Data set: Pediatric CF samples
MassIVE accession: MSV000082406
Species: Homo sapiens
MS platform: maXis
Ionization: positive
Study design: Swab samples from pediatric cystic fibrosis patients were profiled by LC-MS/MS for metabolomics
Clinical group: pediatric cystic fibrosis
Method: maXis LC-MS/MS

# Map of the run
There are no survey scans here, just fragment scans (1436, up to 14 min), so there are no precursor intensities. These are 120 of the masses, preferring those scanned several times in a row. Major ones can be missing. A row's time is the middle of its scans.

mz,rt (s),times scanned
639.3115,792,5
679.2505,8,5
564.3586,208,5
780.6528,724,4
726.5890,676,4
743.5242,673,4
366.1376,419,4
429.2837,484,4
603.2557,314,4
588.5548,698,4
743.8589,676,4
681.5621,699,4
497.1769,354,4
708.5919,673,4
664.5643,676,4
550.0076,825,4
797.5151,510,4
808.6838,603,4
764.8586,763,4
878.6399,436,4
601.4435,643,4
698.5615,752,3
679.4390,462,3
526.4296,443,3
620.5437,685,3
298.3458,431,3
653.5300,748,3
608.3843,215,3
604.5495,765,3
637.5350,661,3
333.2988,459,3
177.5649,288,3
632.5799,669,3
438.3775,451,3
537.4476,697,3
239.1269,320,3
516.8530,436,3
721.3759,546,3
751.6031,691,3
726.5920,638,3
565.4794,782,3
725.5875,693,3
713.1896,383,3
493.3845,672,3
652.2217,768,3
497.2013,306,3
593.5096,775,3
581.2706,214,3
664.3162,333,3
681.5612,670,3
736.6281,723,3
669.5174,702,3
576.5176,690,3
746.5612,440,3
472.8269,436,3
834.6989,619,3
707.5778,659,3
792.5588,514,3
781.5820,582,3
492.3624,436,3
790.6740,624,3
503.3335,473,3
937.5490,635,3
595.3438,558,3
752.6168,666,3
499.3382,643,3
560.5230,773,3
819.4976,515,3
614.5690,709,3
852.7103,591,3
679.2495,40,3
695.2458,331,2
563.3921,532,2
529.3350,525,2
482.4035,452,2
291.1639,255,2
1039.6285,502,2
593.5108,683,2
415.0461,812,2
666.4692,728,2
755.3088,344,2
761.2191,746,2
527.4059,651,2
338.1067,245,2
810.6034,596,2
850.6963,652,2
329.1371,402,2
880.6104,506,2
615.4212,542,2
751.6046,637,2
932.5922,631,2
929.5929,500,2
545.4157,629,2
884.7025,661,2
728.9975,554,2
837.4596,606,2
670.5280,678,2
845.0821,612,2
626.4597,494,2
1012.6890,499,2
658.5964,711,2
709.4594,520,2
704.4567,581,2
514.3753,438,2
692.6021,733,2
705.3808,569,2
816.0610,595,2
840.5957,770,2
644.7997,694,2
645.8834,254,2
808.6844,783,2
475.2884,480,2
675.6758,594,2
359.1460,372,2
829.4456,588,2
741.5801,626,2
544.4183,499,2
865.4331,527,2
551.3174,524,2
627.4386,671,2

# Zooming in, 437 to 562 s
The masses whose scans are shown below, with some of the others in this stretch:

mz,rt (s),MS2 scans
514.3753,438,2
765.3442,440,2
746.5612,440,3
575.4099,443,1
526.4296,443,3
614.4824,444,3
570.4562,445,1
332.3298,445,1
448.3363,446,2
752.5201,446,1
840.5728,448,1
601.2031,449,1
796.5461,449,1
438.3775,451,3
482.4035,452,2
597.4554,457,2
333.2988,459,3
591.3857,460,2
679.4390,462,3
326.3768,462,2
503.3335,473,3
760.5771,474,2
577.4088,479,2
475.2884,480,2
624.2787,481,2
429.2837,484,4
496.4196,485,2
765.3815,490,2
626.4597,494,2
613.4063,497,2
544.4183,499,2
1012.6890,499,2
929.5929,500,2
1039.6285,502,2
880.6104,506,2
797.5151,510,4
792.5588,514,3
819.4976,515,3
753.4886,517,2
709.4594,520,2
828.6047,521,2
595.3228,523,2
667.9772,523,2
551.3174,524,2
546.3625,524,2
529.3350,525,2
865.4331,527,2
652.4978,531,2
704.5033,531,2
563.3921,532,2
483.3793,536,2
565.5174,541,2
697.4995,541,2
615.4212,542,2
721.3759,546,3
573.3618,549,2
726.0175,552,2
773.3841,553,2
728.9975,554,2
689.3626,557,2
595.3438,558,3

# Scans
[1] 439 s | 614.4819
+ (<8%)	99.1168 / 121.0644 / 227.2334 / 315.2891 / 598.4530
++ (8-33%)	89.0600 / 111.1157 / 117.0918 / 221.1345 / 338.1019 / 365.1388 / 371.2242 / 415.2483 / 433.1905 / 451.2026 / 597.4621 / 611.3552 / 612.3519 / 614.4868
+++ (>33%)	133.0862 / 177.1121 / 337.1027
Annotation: C31H68NO10+; most likely C31H64O10 as [M+NH4]+. No structure assigned.

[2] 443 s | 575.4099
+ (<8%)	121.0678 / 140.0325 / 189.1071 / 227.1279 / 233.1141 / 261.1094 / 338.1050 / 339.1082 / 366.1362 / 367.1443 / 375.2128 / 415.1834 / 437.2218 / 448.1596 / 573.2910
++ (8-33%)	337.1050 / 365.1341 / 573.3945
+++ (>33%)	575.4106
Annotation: Ion formula probably C29H60NaO9+. This ion alone may not settle the call.

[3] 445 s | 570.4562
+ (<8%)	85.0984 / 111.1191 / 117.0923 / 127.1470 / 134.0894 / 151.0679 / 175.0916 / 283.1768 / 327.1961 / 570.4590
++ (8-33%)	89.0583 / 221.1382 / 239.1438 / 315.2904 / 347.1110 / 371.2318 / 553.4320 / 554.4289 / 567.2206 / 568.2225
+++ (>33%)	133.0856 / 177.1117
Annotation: C29H64NO9+; most likely C29H60O9 as [M+NH4]+. No structure assigned. A better scan would help confirm this. Confidence 0.70.
Ranked candidates for C29H60O9 [M+NH4]+: CCCCCCCCCCCCCOCCOCCOCCOCCOCCOCCOCCOCCO, p=0.11; something else, p=0.89
Peaks: 570.4590: C29H64NO9+ precursor; 553.4320: C29H61O9+; 221.1382: C10H21O5+; 177.1117: C8H17O4+; 133.0856: C6H13O3+; 127.1470: C9H19+

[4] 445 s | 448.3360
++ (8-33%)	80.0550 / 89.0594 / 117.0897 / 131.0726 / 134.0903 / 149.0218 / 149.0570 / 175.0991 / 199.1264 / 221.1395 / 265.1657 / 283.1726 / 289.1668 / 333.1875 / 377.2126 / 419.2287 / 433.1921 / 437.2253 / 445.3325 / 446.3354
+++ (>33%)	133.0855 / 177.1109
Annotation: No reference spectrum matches. No confident formula. Fragments with one fitting formula: 133.0855 C6H13O3+, 89.0594 C4H9O2+.

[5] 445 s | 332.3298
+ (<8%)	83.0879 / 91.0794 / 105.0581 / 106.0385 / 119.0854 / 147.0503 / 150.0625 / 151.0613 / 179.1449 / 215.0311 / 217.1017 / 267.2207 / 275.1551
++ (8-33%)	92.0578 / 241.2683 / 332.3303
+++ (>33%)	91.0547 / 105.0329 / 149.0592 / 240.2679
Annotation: Ion formula probably C23H42N+. A better scan would help confirm this. Much of the strong signal is not assigned to this ion.

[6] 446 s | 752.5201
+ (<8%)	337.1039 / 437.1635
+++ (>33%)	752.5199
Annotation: Ion formula probably C42H75NO8P+. A better scan would help confirm this.

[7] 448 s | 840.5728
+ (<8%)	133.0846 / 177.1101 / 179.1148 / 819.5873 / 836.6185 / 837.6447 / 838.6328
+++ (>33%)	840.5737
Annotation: Ion formula probably C46H83NO10P+. A better scan would help confirm this.

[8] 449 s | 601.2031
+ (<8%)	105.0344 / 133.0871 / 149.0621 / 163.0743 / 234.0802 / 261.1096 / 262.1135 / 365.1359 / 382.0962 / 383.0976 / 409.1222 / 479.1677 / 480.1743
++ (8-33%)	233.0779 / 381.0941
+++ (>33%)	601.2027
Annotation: Ion formula probably C32H34NaO10+. A better scan would help confirm this. Confidence 0.78.
Peaks: 601.2027: C32H34NaO10+ precursor; 261.1096: C13H18NaO4+; 233.0779: C11H14NaO4+; 163.0743: C10H11O2+

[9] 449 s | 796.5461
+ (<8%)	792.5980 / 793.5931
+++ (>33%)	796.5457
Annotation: Ion formula probably C44H79NO9P+. A better scan would help confirm this.

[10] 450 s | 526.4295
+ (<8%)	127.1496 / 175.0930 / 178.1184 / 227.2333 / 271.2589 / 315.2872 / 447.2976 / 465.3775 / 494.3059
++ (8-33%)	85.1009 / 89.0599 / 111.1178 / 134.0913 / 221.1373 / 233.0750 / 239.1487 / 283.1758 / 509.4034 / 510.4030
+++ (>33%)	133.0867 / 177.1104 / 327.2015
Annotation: Ion formula probably C27H60NO8+. A better scan would help confirm this.

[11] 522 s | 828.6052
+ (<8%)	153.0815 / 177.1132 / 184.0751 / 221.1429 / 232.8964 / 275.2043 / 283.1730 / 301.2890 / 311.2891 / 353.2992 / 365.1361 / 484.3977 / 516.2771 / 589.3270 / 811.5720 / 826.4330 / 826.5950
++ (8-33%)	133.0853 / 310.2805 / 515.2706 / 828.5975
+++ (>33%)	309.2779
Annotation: Tentatively CCCCCCCCC=CCCCCCCCC(=O)OCCOCCOCCOCCOCCOCCOCCOCCOCCOCCOCCOCCO or a related isomer (C42H82O14, [M+NH4]+). Confidence 0.51.
Peaks: 811.5720: C42H83O14+; 515.2706: C22H43O13+; 309.2779: C20H37O2+; 133.0853: C6H13O3+

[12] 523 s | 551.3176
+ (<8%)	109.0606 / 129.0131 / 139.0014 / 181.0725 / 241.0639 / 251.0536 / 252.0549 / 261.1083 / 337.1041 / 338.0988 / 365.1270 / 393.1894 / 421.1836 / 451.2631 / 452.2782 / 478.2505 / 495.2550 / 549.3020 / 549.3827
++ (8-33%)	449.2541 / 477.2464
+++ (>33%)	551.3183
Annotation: C28H48NaO9+; most likely C28H48O9 as [M+Na]+. No structure assigned. This ion alone may not settle the call. Confidence 0.82.
Peaks: 551.3183: C28H48NaO9+ precursor; 495.2550: C24H40NaO9+; 477.2464: C24H38NaO8+; 451.2631: C23H40NaO7+; 449.2541: C25H37O7+; 421.1836: C20H30NaO8+; 261.1083: C13H18NaO4+; 251.0536: C12H11O6+

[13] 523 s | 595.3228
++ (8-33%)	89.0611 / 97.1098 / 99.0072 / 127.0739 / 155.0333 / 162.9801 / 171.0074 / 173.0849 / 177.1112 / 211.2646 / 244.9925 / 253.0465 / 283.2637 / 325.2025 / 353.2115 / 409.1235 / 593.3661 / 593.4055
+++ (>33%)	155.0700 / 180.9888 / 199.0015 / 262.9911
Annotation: Ion formula probably C33H48NaO8+. Confidence 0.54.
Peaks: 409.1235: C21H22NaO7+; 353.2115: C23H29O3+; 283.2637: C18H35O2+; 253.0465: C13H10NaO4+; 155.0700: C8H11O3+; 155.0333: C7H7O4+; 99.0072: C4H3O3+

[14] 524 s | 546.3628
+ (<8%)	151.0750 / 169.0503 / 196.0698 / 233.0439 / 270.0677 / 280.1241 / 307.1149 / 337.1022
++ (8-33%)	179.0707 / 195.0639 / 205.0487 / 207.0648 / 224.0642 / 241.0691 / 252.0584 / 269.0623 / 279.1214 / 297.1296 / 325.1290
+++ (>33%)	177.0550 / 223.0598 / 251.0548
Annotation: Elutes with scan 12, and the two masses fit one molecule, C28H48O9, as [M+Na]+ there and [M+NH4]+ here. That would make the ion C28H52NO9+.
Peaks: 279.1214: C15H19O5+; 251.0548: C12H11O6+; 241.0691: C11H13O6+; 233.0439: C12H9O5+; 223.0598: C11H11O5+; 207.0648: C11H11O4+; 205.0487: C11H9O4+; 195.0639: C10H11O4+; 179.0707: C10H11O3+; 177.0550: C10H9O3+; 151.0750: C9H11O2+

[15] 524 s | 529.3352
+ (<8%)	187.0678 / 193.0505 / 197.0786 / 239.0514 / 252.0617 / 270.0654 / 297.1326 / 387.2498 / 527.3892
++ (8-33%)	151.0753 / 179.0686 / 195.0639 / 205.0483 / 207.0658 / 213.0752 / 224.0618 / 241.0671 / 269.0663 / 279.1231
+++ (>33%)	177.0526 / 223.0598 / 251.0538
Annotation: Comes out with scan 12, and the two masses fit one molecule, C28H48O9, as [M+Na]+ there and [M+H]+ here. That would make the ion C28H49O9+.
Peaks: 297.1326: C15H21O6+; 279.1231: C15H19O5+; 251.0538: C12H11O6+; 223.0598: C11H11O5+; 213.0752: C10H13O5+; 205.0483: C11H9O4+; 195.0639: C10H11O4+; 151.0753: C9H11O2+

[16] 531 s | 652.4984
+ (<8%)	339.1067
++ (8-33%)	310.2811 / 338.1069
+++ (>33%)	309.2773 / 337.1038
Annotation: The ion is C34H70NO10+.

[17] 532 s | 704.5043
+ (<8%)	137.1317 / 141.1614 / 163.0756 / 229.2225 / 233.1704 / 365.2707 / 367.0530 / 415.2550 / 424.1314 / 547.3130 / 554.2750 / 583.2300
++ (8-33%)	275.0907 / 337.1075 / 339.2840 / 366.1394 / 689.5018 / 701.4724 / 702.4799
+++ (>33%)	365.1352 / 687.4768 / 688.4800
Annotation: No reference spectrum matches. No confident formula. Precursor loses NH3 to 687.4768. Fragments with one fitting formula: 137.1317 C10H17+.

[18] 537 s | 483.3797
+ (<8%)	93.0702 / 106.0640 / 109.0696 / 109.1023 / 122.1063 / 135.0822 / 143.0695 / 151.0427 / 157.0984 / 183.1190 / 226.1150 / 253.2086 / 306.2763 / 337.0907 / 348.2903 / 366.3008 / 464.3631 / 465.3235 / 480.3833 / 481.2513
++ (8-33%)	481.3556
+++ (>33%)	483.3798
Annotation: Ion formula probably C30H52NaO3+. A better scan would help confirm this.

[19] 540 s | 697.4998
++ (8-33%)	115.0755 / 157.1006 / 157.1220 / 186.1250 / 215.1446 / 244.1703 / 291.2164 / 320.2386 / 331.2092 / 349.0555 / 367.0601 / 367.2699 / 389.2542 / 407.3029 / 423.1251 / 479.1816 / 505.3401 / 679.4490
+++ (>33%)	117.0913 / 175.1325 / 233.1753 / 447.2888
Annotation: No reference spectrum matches. No confident formula. Fragments with one fitting formula: 157.1220 C9H17O2+, 157.1006 C12H13+, 117.0913 C6H13O2+, 115.0755 C6H11O2+.

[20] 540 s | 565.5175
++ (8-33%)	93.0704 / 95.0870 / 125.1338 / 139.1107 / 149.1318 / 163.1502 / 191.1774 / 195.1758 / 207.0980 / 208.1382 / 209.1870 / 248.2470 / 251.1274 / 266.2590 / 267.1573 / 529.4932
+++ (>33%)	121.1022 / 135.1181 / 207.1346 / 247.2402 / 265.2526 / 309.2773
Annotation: The ion is C36H69O4+.

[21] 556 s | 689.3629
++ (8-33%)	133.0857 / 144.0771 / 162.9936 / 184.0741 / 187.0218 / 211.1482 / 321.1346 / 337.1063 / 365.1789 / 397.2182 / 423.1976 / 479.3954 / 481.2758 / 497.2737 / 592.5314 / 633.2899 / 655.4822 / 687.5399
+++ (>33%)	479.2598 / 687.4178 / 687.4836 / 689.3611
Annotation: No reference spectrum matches. No confident formula. Fragments with one fitting formula: 133.0857 C6H13O3+.

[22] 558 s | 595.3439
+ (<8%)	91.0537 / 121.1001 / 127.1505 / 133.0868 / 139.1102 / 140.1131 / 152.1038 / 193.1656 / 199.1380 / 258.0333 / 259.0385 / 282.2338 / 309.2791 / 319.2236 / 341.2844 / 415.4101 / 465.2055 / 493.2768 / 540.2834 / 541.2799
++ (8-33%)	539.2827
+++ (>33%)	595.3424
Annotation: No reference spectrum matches. No confident formula. Precursor loses C4H8 to 539.2827. Fragments with one fitting formula: 121.1001 C9H13+, 91.0537 C7H7+.

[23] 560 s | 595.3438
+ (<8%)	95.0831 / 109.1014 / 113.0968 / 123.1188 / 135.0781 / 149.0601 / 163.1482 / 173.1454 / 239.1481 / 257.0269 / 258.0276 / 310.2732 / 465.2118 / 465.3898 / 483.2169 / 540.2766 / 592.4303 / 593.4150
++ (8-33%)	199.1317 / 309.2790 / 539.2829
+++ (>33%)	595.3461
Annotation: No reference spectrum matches. Candidate ion formulas, none certain: C30H52NaO10+ 0.13. Precursor loses C4H8 to 539.2829. Fragments with one fitting formula: 163.1482 C12H19+, 109.1014 C8H13+.

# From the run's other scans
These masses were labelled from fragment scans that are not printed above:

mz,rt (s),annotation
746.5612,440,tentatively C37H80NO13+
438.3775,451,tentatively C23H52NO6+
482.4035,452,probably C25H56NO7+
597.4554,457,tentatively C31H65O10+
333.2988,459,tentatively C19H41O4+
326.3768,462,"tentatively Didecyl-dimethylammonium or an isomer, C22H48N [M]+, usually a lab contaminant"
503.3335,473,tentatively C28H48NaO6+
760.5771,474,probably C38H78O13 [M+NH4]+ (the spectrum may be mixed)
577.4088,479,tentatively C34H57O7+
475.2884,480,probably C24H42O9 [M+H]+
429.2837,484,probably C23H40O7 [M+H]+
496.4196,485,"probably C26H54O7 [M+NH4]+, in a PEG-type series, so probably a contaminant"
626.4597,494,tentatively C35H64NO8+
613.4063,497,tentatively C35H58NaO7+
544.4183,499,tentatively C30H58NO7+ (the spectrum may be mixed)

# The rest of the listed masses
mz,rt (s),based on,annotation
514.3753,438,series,"probably an ethoxylated polymer, in a series with steps of C2H4O"
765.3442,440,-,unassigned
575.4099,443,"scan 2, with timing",probably [M+Na]+ of the molecule that gives 570.4562 (C29H60O9)
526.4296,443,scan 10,tentatively C27H60NO8+
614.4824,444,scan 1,probably C31H64O10 [M+NH4]+
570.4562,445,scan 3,probably C29H60O9 [M+NH4]+
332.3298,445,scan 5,tentatively C23H42N+ (the spectrum may be mixed)
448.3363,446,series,"probably an ethoxylated polymer, in a series with steps of C2H4O"
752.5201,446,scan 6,tentatively C42H75NO8P+
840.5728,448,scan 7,tentatively C46H83NO10P+
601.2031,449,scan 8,tentatively C32H34NaO10+
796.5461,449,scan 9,tentatively C44H79NO9P+
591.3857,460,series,"probably an ethoxylated polymer, in a series with steps of C2H4O"
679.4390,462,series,"probably an ethoxylated polymer, in a series with steps of C2H4O"
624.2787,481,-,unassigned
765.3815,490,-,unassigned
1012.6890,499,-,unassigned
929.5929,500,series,"probably an ethoxylated polymer, in a series with steps of C2H4O"
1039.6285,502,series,"probably an ethoxylated polymer, in a series with steps of C2H4O"
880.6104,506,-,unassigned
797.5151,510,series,"probably an ethoxylated polymer, in a series with steps of C2H4O"
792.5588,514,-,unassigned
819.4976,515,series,"probably an ethoxylated polymer, in a series with steps of C2H4O"
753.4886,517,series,"probably an ethoxylated polymer, in a series with steps of C2H4O"
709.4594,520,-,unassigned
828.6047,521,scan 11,"tentatively CCCCCCCCC=CCCCCCCCC(=O)OCCOCCOCCOCCOCCOCCOCCOCCOCCOCCOCCOCCO or an isomer, C42H82O14 [M+NH4]+, usually a lab contaminant"
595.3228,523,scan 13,tentatively C33H48NaO8+
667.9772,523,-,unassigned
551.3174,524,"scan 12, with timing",probably [M+Na]+ of the molecule that gives 546.3625 (C28H48O9)
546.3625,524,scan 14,probably C28H48O9 [M+NH4]+
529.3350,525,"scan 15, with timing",probably [M+H]+ of the molecule that gives 546.3625 (C28H48O9)
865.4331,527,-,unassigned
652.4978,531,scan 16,probably C34H70NO10+
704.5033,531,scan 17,unassigned
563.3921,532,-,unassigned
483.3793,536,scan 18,tentatively C30H52NaO3+
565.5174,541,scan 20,probably C36H69O4+
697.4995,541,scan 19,unassigned
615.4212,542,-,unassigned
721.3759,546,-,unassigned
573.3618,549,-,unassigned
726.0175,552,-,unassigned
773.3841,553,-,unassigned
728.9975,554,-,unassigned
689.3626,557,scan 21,unassigned
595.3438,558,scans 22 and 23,unassigned

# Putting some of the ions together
- At 445 s, 2 masses probably come from one molecule, C29H60O9: 570.4562 [M+NH4]+ and 575.4099 [M+Na]+.
- At 524 s, 3 masses probably come from one molecule, C28H48O9: 546.3625 [M+NH4]+, 529.3350 [M+H]+ and 551.3174 [M+Na]+.